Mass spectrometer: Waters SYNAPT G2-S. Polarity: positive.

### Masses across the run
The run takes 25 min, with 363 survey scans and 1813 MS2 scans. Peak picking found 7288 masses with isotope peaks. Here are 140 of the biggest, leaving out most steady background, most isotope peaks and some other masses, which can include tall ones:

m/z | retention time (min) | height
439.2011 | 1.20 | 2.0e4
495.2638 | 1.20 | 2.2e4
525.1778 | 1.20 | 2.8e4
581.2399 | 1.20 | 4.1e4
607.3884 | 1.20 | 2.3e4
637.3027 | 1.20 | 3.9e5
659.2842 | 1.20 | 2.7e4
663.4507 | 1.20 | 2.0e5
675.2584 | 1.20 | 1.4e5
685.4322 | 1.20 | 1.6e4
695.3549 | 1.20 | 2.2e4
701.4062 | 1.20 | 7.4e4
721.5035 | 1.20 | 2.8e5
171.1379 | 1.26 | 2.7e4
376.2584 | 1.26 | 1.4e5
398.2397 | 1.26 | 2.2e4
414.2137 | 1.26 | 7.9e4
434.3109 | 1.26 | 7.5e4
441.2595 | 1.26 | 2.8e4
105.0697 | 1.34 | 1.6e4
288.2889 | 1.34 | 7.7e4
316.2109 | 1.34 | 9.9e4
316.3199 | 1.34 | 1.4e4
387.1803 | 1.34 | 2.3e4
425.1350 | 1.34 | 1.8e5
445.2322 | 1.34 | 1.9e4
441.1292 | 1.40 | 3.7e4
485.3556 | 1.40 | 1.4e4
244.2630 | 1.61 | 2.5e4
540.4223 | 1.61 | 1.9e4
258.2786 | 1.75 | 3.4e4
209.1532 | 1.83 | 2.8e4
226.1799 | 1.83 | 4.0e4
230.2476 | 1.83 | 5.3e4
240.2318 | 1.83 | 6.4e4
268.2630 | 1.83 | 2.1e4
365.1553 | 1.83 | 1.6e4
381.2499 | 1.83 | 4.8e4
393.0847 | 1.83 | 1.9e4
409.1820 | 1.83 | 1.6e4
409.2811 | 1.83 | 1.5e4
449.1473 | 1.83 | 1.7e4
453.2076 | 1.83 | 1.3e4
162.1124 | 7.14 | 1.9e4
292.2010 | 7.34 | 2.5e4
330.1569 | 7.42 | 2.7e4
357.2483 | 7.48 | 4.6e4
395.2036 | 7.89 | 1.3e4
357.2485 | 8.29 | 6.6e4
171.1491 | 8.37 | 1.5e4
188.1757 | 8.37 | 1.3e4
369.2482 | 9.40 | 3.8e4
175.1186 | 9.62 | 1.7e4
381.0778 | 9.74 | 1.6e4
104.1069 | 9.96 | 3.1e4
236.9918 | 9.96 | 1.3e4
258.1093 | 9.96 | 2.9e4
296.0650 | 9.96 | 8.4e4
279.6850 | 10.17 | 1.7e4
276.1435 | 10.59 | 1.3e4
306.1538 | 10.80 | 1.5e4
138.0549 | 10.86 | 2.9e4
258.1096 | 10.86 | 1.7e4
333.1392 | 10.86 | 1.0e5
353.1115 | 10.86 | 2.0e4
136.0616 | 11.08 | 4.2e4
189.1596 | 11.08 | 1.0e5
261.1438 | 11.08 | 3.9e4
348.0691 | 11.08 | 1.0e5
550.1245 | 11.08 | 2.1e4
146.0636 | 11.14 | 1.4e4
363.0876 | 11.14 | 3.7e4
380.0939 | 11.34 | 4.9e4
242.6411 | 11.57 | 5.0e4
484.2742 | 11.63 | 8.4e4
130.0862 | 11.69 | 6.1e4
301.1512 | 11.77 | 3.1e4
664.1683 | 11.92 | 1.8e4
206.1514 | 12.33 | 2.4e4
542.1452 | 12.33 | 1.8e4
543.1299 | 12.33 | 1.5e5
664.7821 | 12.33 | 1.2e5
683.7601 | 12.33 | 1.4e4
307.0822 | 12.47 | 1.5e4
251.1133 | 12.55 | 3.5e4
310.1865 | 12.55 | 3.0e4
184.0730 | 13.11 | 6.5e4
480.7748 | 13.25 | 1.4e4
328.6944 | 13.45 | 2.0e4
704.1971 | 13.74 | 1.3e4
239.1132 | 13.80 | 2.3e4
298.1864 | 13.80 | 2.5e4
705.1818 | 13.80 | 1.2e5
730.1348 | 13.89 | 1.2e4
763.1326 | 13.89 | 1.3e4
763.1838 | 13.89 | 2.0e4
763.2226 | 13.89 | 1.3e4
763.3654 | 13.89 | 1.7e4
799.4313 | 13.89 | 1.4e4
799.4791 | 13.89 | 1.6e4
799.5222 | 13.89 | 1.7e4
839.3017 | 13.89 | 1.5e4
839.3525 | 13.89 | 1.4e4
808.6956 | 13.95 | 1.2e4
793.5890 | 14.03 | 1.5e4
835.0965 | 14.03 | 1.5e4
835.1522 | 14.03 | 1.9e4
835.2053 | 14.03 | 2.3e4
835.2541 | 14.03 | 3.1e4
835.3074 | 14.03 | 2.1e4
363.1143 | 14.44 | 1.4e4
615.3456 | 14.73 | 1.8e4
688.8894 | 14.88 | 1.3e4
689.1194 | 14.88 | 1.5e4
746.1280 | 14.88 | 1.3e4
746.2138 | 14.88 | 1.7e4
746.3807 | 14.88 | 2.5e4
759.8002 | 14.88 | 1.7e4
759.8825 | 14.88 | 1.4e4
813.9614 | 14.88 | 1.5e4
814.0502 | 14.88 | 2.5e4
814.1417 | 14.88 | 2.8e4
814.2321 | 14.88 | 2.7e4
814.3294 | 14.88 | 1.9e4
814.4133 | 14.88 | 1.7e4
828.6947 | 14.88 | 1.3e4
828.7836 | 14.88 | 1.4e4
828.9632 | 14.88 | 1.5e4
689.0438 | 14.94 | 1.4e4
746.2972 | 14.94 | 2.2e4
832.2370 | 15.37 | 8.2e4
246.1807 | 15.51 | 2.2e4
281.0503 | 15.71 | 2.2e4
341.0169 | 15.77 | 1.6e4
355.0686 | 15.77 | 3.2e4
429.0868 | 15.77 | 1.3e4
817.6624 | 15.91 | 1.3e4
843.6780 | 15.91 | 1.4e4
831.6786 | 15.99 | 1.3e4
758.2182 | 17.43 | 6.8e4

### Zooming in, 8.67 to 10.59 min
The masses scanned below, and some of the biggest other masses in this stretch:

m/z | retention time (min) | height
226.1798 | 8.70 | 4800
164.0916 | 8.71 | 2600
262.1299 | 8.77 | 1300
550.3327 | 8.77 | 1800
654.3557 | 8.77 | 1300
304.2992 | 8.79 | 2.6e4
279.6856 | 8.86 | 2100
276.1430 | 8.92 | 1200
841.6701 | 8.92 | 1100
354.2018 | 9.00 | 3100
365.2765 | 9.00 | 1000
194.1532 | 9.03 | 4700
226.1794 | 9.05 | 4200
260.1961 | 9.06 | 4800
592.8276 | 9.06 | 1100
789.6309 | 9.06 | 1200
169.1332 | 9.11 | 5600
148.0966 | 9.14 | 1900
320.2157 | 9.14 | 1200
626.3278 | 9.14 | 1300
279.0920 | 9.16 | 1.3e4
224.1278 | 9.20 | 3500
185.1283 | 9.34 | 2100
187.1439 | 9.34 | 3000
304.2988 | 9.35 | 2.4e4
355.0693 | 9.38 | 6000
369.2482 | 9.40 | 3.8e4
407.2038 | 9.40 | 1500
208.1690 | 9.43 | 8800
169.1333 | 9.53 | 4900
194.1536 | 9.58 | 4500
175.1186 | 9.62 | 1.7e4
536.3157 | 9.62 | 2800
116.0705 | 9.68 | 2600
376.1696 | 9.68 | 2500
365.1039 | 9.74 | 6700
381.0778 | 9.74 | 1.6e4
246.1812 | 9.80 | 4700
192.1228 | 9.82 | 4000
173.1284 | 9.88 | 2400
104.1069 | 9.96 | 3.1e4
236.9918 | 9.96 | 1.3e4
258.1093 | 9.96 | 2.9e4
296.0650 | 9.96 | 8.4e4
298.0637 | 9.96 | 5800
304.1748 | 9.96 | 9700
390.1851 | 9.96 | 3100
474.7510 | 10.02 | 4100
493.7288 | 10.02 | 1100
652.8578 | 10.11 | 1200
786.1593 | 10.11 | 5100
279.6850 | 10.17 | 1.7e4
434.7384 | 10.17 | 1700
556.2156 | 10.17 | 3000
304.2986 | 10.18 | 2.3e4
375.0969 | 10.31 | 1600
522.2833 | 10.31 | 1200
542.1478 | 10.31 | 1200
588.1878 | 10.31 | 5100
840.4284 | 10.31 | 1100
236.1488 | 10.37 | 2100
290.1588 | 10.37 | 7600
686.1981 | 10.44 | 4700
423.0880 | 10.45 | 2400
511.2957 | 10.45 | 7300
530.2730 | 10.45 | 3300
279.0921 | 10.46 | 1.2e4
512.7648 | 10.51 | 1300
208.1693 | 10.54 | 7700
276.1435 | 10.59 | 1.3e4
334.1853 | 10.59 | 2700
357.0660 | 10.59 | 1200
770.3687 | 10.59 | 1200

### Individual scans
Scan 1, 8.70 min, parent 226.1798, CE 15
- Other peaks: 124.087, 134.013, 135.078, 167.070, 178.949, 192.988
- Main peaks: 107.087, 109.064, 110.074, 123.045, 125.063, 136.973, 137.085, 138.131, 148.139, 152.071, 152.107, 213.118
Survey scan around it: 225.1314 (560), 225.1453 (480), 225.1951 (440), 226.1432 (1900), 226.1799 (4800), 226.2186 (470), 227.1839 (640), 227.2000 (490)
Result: Best ion formula, uncertain: C13H24NO2+. Some main peaks are unassigned, so the spectrum may be mixed. The spectrum may be mixed.

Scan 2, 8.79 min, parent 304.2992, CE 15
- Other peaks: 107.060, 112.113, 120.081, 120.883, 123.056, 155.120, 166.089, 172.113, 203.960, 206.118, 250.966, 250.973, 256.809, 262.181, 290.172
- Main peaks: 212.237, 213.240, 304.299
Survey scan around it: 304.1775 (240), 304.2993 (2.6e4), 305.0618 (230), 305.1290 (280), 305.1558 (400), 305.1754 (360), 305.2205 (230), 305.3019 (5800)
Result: [M]+ of C21H38N; a weak lead is Benzododecinium, CCCCCCCCCCCC[N+](C)(C)Cc1ccccc1 or something close to it. (p = 0.56).
Peaks: 304.299 C21H38N+ precursor | 212.237 C14H30N+ (loss of C7H8) | 120.081 C8H10N+ (loss of C13H28)

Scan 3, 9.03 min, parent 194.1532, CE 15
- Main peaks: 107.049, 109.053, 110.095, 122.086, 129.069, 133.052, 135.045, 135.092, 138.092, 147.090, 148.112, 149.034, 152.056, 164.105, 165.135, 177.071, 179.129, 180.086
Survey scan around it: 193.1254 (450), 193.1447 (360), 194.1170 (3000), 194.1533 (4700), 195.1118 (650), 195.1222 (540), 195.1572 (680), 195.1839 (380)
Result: Best ion formula, uncertain: C12H20NO+. The spectrum may be mixed.

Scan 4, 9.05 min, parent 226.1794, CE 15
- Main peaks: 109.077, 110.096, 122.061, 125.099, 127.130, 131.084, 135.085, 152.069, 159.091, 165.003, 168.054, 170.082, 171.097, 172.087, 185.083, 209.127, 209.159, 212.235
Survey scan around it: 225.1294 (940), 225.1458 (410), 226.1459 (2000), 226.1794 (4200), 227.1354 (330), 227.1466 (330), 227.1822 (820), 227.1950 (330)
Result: Best ion formula, uncertain: C13H24NO2+. Some main peaks are unassigned, so the spectrum may be mixed. The spectrum may be mixed.

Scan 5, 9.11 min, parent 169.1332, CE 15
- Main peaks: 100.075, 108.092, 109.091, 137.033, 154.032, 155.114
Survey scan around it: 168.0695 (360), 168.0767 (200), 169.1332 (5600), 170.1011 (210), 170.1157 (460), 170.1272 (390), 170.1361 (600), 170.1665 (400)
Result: Best ion formula, uncertain: C9H17N2O+. Some main peaks are unassigned, so the spectrum may be mixed.

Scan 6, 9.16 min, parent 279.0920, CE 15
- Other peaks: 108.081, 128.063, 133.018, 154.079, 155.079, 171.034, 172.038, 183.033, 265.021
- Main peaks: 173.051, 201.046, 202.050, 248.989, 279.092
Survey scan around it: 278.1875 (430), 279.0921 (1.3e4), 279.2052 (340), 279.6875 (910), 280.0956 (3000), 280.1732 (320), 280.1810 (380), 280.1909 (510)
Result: Best structure, with high confidence: Triphenylphosphine oxide, O=P(c1ccccc1)(c1ccccc1)c1ccccc1 (C18H15OP, [M+H]+). This scan alone may not settle the call. (p = 0.93).
Peaks: 279.092 C18H16OP+ precursor | 201.046 C12H10OP+ (piece *P(=O)(c1ccccc1)c1ccccc1)
Ranked candidates for C18H15OP [M+H]+: Triphenylphosphine oxide, O=P(c1ccccc1)(c1ccccc1)c1ccccc1, p=0.93 | not listed, p=0.07

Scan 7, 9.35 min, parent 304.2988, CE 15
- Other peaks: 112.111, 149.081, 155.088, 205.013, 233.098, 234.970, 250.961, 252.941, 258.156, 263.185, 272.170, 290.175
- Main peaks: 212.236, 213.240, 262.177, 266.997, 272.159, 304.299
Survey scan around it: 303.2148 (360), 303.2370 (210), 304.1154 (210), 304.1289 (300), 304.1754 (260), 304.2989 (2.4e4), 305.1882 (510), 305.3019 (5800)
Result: [M]+ of C21H38N; a weak lead is Benzododecinium, CCCCCCCCCCCC[N+](C)(C)Cc1ccccc1 or something close to it. (p = 0.56). Likely class: Benzene and substituted derivatives.
Peaks: 304.299 C21H38N+ precursor | 212.236 C14H30N+ (loss of C7H8) | 112.111 C7H14N+ (loss of C14H24)

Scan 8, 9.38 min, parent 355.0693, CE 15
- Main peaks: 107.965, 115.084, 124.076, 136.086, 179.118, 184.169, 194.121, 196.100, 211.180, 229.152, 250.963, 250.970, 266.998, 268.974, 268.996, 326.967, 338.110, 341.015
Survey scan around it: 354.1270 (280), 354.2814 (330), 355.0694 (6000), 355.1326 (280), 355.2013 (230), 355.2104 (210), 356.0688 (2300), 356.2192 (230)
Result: Low-mass fragments fit 124.076 C7H10NO+.

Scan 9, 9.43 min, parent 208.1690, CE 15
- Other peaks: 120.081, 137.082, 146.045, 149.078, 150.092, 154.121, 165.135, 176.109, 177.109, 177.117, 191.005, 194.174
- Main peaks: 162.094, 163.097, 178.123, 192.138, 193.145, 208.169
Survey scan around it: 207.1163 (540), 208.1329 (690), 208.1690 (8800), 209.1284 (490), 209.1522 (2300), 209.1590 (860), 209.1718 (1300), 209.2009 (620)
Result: Best ion formula, uncertain: C13H22NO+. This scan alone may not settle the call. (p = 0.84).
Peaks: 208.169 C13H22NO+ precursor | 193.145 C12H19NO+• | 192.138 C12H18NO+ (loss of CH4) | 178.123 C11H16NO+ (loss of C2H6) | 120.081 C8H10N+ (loss of C5H12O)

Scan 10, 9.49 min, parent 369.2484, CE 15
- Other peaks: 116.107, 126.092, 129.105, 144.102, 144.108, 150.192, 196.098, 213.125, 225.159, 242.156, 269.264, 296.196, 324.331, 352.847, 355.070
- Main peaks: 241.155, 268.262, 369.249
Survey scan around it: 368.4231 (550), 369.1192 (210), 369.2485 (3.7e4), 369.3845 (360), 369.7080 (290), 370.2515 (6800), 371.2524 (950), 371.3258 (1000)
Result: Best ion formula, uncertain: C18H33N4O4+. (p = 0.57).
Peaks: 369.249 C18H33N4O4+ precursor | 296.196 C15H26N3O3+ (loss of C3H7NO) | 241.155 C12H21N2O3+ (loss of C6H12N2O) | 225.159 C12H21N2O2+ (loss of C6H12N2O2) | 196.098 C10H14NO3+ (loss of C8H19N3O) | 144.102 C7H14NO2+ | 126.092 C7H12NO+ | 116.107 C6H14NO+

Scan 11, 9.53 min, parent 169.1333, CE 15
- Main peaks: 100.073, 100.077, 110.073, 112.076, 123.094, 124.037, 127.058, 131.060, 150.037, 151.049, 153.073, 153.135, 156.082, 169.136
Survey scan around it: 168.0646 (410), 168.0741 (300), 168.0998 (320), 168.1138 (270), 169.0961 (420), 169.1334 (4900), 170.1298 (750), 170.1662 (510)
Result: Low-mass fragments fit 112.076 C6H10NO+.

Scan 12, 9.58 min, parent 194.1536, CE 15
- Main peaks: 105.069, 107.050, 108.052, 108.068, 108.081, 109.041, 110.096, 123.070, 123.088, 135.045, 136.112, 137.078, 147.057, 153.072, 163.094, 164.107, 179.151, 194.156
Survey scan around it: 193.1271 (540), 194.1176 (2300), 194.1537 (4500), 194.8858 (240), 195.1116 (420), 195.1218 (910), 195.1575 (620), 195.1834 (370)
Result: Low-mass fragments fit 136.112 C9H14N+, 110.096 C7H12N+, 108.081 C7H10N+, 105.069 C8H9+. The spectrum may be mixed.

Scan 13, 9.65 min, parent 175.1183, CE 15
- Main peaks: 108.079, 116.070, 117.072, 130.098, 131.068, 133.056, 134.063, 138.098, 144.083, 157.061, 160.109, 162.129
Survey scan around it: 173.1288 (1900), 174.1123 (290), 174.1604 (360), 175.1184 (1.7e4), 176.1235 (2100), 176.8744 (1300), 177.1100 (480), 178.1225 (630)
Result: [M+H]+ of C6H14N4O2; a weak lead is Arginine, NC(N)=NCCCC(N)C(=O)O or something close to it.

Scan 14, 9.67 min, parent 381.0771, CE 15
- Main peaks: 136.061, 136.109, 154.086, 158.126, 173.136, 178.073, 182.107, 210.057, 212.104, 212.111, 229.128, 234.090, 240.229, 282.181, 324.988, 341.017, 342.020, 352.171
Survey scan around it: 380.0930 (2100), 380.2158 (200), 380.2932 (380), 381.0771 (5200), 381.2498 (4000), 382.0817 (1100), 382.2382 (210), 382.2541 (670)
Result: Low-mass fragments fit 154.086 C8H12NO2+. The spectrum may be mixed.

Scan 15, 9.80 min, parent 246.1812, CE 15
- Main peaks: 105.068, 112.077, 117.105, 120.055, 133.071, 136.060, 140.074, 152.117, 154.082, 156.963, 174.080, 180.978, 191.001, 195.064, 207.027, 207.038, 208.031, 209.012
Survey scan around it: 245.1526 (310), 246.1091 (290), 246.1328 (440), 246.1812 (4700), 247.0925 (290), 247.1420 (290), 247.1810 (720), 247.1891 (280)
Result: Not annotated.

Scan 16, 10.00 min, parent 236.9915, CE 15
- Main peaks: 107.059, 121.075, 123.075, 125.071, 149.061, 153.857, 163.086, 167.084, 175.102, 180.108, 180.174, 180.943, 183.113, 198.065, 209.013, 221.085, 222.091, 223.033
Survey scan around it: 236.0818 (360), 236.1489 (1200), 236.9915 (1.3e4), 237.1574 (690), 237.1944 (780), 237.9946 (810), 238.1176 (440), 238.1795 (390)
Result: Unassigned.

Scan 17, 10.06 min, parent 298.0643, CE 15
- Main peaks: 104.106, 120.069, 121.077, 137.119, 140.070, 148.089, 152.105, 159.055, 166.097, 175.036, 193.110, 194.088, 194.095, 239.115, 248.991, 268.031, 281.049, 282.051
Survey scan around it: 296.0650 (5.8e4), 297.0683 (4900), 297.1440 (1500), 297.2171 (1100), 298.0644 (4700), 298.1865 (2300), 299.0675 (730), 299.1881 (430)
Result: No annotation. The spectrum may be mixed.

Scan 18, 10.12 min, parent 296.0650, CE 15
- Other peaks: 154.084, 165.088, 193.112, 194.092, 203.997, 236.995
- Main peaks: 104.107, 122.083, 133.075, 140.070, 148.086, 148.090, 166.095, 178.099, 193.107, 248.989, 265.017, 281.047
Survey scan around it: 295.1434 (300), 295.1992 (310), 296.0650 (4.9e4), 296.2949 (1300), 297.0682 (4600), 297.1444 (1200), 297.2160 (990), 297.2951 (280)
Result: Ion formula C8H20KNO6P+; adduct and structure open. Another ion of the same compound would help confirm this.

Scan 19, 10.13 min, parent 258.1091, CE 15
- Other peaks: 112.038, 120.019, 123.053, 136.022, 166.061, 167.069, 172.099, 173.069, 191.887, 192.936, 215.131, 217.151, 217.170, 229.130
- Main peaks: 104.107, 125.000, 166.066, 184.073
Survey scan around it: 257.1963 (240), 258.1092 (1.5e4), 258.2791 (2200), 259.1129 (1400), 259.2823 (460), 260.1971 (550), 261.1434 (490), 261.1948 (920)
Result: Ion formula C8H21NO6P+; adduct and structure open. (p = 1.00).
Peaks: 184.073 C5H15NO4P+ (loss of C3H6O2) | 125.000 C2H6O4P+ (loss of C6H15NO2) | 104.107 C5H14NO+ (loss of C3H7O5P)

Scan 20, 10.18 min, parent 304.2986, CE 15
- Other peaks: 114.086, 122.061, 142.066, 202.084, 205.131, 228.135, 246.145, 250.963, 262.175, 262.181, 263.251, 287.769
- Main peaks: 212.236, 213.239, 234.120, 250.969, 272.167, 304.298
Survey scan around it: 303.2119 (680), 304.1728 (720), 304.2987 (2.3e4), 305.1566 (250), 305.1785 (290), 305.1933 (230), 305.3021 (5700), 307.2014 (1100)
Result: Best ion formula, uncertain: C21H38N+.

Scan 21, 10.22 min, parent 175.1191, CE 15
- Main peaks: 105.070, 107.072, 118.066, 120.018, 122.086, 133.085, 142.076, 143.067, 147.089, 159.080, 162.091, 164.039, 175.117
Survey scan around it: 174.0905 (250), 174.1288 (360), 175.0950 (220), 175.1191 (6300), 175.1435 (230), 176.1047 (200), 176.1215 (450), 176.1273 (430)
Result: Best ion formula, uncertain: C6H15N4O2+. This scan alone may not settle the call. Some main peaks are unassigned, so the spectrum may be mixed.

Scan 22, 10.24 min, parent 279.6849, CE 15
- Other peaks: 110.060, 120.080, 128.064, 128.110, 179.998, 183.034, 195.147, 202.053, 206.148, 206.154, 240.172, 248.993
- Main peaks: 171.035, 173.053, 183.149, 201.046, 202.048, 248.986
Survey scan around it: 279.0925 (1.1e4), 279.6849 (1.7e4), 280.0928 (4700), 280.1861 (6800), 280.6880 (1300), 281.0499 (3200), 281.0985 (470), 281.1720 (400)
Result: Reads as multiply charged ion. Another ion of the same compound would help confirm this. (p = 0.90) The spectrum may be mixed.

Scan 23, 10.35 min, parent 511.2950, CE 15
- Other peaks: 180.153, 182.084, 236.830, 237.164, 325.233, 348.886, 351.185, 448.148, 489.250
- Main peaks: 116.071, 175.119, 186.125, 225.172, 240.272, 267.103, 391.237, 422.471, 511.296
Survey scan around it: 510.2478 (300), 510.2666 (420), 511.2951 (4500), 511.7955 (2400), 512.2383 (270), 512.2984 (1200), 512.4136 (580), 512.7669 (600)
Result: Reads as multiply charged ion. Another ion of the same compound would help confirm this. (p = 0.90) The spectrum may be mixed.

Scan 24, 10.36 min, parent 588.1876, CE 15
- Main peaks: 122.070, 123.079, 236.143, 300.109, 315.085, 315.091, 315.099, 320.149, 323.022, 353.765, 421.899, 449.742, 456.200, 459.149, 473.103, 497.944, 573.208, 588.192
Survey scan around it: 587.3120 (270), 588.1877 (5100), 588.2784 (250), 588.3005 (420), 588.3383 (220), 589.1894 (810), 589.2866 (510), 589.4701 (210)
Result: Likely formula C22H33N7O8S2 ([M+H]+, ion C22H34N7O8S2+). This scan alone may not settle the call. (p = 0.81).
Peaks: 588.192 C22H34N7O8S2+ precursor | 459.149 C17H27N6O5S2+ (loss of C5H7NO3) | 123.079 C6H9N3+•
Ranked candidates for C22H33N7O8S2 [M+H]+: CC(=C(CCO)SSCC(NC(=O)CCC(N)C(=O)O)C(=O)NCC(=O)O)N(C=O)Cc1cnc(C)nc1N (in silico), p=0.12 | not listed, p=0.88

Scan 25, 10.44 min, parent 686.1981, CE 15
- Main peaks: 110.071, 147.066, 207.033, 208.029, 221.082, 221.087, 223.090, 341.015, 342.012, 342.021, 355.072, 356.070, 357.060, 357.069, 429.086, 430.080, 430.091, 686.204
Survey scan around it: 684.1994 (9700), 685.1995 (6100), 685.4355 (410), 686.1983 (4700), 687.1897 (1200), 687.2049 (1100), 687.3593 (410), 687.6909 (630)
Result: Low-mass fragments fit 147.066 C7H7N4+, 110.071 C5H8N3+. The spectrum may be mixed.

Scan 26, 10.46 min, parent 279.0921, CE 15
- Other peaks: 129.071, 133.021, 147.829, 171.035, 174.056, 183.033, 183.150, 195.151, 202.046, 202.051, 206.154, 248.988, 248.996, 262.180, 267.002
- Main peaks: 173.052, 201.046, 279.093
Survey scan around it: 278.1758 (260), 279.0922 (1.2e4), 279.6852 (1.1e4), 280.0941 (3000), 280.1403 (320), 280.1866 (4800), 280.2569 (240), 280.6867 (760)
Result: [M+H]+ of C18H15OP; best candidate, uncertain: Triphenylphosphine oxide, O=P(c1ccccc1)(c1ccccc1)c1ccccc1. (p = 0.62) Likely class: Benzene and substituted derivatives. The spectrum may be mixed.
Peaks: 279.093 C18H16OP+ precursor | 201.046 C12H10OP+ (loss of C6H6)
Ranked candidates for C18H15OP [M+H]+: Triphenylphosphine oxide, O=P(c1ccccc1)(c1ccccc1)c1ccccc1, p=0.62 | not listed, p=0.38

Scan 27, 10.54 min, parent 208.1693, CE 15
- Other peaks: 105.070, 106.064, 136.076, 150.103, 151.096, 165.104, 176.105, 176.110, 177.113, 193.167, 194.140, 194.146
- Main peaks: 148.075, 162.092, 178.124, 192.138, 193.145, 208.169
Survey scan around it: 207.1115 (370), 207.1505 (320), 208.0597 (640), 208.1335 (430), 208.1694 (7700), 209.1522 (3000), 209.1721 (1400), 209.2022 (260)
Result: Likely formula C13H21NO ([M+H]+, ion C13H22NO+). This scan alone may not settle the call. (p = 0.76).
Peaks: 208.169 C13H22NO+ precursor | 193.145 C12H19NO+• | 192.138 C12H18NO+ (loss of CH4) | 178.124 C11H16NO+ (loss of C2H6) | 136.076 C8H10NO+ (loss of C5H12) | 106.064 C7H8N+ (loss of C6H14O) | 105.070 C8H9+ (loss of C5H13NO)

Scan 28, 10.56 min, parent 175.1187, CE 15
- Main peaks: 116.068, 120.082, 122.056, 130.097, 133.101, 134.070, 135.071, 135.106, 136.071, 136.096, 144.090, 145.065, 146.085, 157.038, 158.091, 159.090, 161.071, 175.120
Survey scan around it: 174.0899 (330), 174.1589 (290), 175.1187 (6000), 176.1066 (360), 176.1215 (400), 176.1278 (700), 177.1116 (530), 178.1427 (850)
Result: Best ion formula, uncertain: C6H15N4O2+. This scan alone may not settle the call. Some main peaks are unassigned, so the spectrum may be mixed.

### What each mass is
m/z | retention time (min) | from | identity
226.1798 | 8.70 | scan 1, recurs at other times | tentatively C13H24NO2+ (the spectrum may be mixed) (perhaps background, or a peak's tail)
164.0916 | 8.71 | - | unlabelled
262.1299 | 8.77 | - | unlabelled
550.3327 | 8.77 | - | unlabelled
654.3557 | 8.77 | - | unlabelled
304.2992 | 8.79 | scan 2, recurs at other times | tentatively Benzododecinium or an isomer, C21H38N [M]+, usually a lab contaminant (perhaps background, or a peak's tail)
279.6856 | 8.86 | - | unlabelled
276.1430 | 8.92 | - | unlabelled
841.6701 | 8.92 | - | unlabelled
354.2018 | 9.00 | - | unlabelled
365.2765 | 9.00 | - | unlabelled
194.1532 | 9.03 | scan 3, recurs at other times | tentatively C12H20NO+ (the spectrum may be mixed) (perhaps background, or a peak's tail)
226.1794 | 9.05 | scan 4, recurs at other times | tentatively C13H24NO2+ (the spectrum may be mixed) (perhaps background, or a peak's tail)
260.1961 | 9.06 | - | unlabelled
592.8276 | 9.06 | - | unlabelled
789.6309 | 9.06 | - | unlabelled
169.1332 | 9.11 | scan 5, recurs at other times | tentatively C9H17N2O+ (the spectrum may be mixed) (perhaps background, or a peak's tail)
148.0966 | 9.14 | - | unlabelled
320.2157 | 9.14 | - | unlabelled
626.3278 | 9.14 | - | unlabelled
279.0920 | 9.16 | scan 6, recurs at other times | likely Triphenylphosphine oxide, C18H15OP [M+H]+, usually a lab contaminant (perhaps background, or a peak's tail)
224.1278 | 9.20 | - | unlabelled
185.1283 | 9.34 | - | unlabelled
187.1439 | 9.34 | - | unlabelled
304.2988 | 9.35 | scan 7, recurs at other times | tentatively Benzododecinium or an isomer, C21H38N [M]+, usually a lab contaminant (perhaps background, or a peak's tail)
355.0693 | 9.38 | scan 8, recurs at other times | unlabelled (perhaps background, or a peak's tail)
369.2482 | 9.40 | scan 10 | tentatively C18H33N4O4+
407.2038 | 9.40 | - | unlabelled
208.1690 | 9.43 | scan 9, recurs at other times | tentatively C13H22NO+ (perhaps background, or a peak's tail)
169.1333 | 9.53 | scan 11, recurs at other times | unlabelled (perhaps background, or a peak's tail)
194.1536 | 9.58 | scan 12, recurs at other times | unlabelled (perhaps background, or a peak's tail)
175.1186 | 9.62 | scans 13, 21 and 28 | tentatively Arginine or an isomer, C6H14N4O2 [M+H]+
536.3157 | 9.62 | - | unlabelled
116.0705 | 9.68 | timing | probably an in-source fragment of the molecule that gives 175.1186 (tentatively Arginine or an isomer)
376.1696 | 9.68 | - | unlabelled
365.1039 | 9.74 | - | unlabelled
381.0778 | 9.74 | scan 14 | unlabelled
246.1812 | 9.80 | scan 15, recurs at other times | unlabelled (perhaps background, or a peak's tail)
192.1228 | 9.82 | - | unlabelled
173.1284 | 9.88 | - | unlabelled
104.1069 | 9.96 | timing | probably an in-source fragment of the molecule that gives 296.0650 (C8H20KNO6P+)
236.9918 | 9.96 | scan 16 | unlabelled
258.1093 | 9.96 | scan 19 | C8H21NO6P+
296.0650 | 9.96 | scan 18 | probably C8H20KNO6P+
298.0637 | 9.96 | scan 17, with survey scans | probably an isotope peak of 296.0650
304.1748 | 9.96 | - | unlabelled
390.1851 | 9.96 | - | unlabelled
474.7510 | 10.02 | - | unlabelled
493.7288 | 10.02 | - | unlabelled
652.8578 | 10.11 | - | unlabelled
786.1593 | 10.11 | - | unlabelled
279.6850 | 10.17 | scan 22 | probably a multiply charged ion
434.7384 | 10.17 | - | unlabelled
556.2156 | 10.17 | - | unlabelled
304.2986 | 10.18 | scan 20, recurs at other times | tentatively C21H38N+ (perhaps background, or a peak's tail)
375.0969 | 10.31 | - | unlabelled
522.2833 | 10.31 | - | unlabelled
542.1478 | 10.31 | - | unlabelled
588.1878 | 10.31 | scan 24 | probably C22H33N7O8S2 [M+H]+
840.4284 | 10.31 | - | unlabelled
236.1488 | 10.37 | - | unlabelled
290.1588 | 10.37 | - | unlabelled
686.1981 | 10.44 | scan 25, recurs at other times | unlabelled (perhaps background, or a peak's tail)
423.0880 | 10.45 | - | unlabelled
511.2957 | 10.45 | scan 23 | probably a multiply charged ion
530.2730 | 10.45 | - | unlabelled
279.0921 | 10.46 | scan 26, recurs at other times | tentatively Triphenylphosphine oxide, C18H15OP [M+H]+ (the spectrum may be mixed), usually a lab contaminant (perhaps background, or a peak's tail)
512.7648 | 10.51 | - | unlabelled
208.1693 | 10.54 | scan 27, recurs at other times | probably C13H21NO [M+H]+ (perhaps background, or a peak's tail)
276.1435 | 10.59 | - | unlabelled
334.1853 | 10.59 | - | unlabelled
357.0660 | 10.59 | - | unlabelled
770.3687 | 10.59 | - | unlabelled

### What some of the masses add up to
- At 9.62 min, 2 masses probably come from one molecule, tentatively Arginine or an isomer (C6H14N4O2): 175.1186 [M+H]+ and 116.0705 fragment.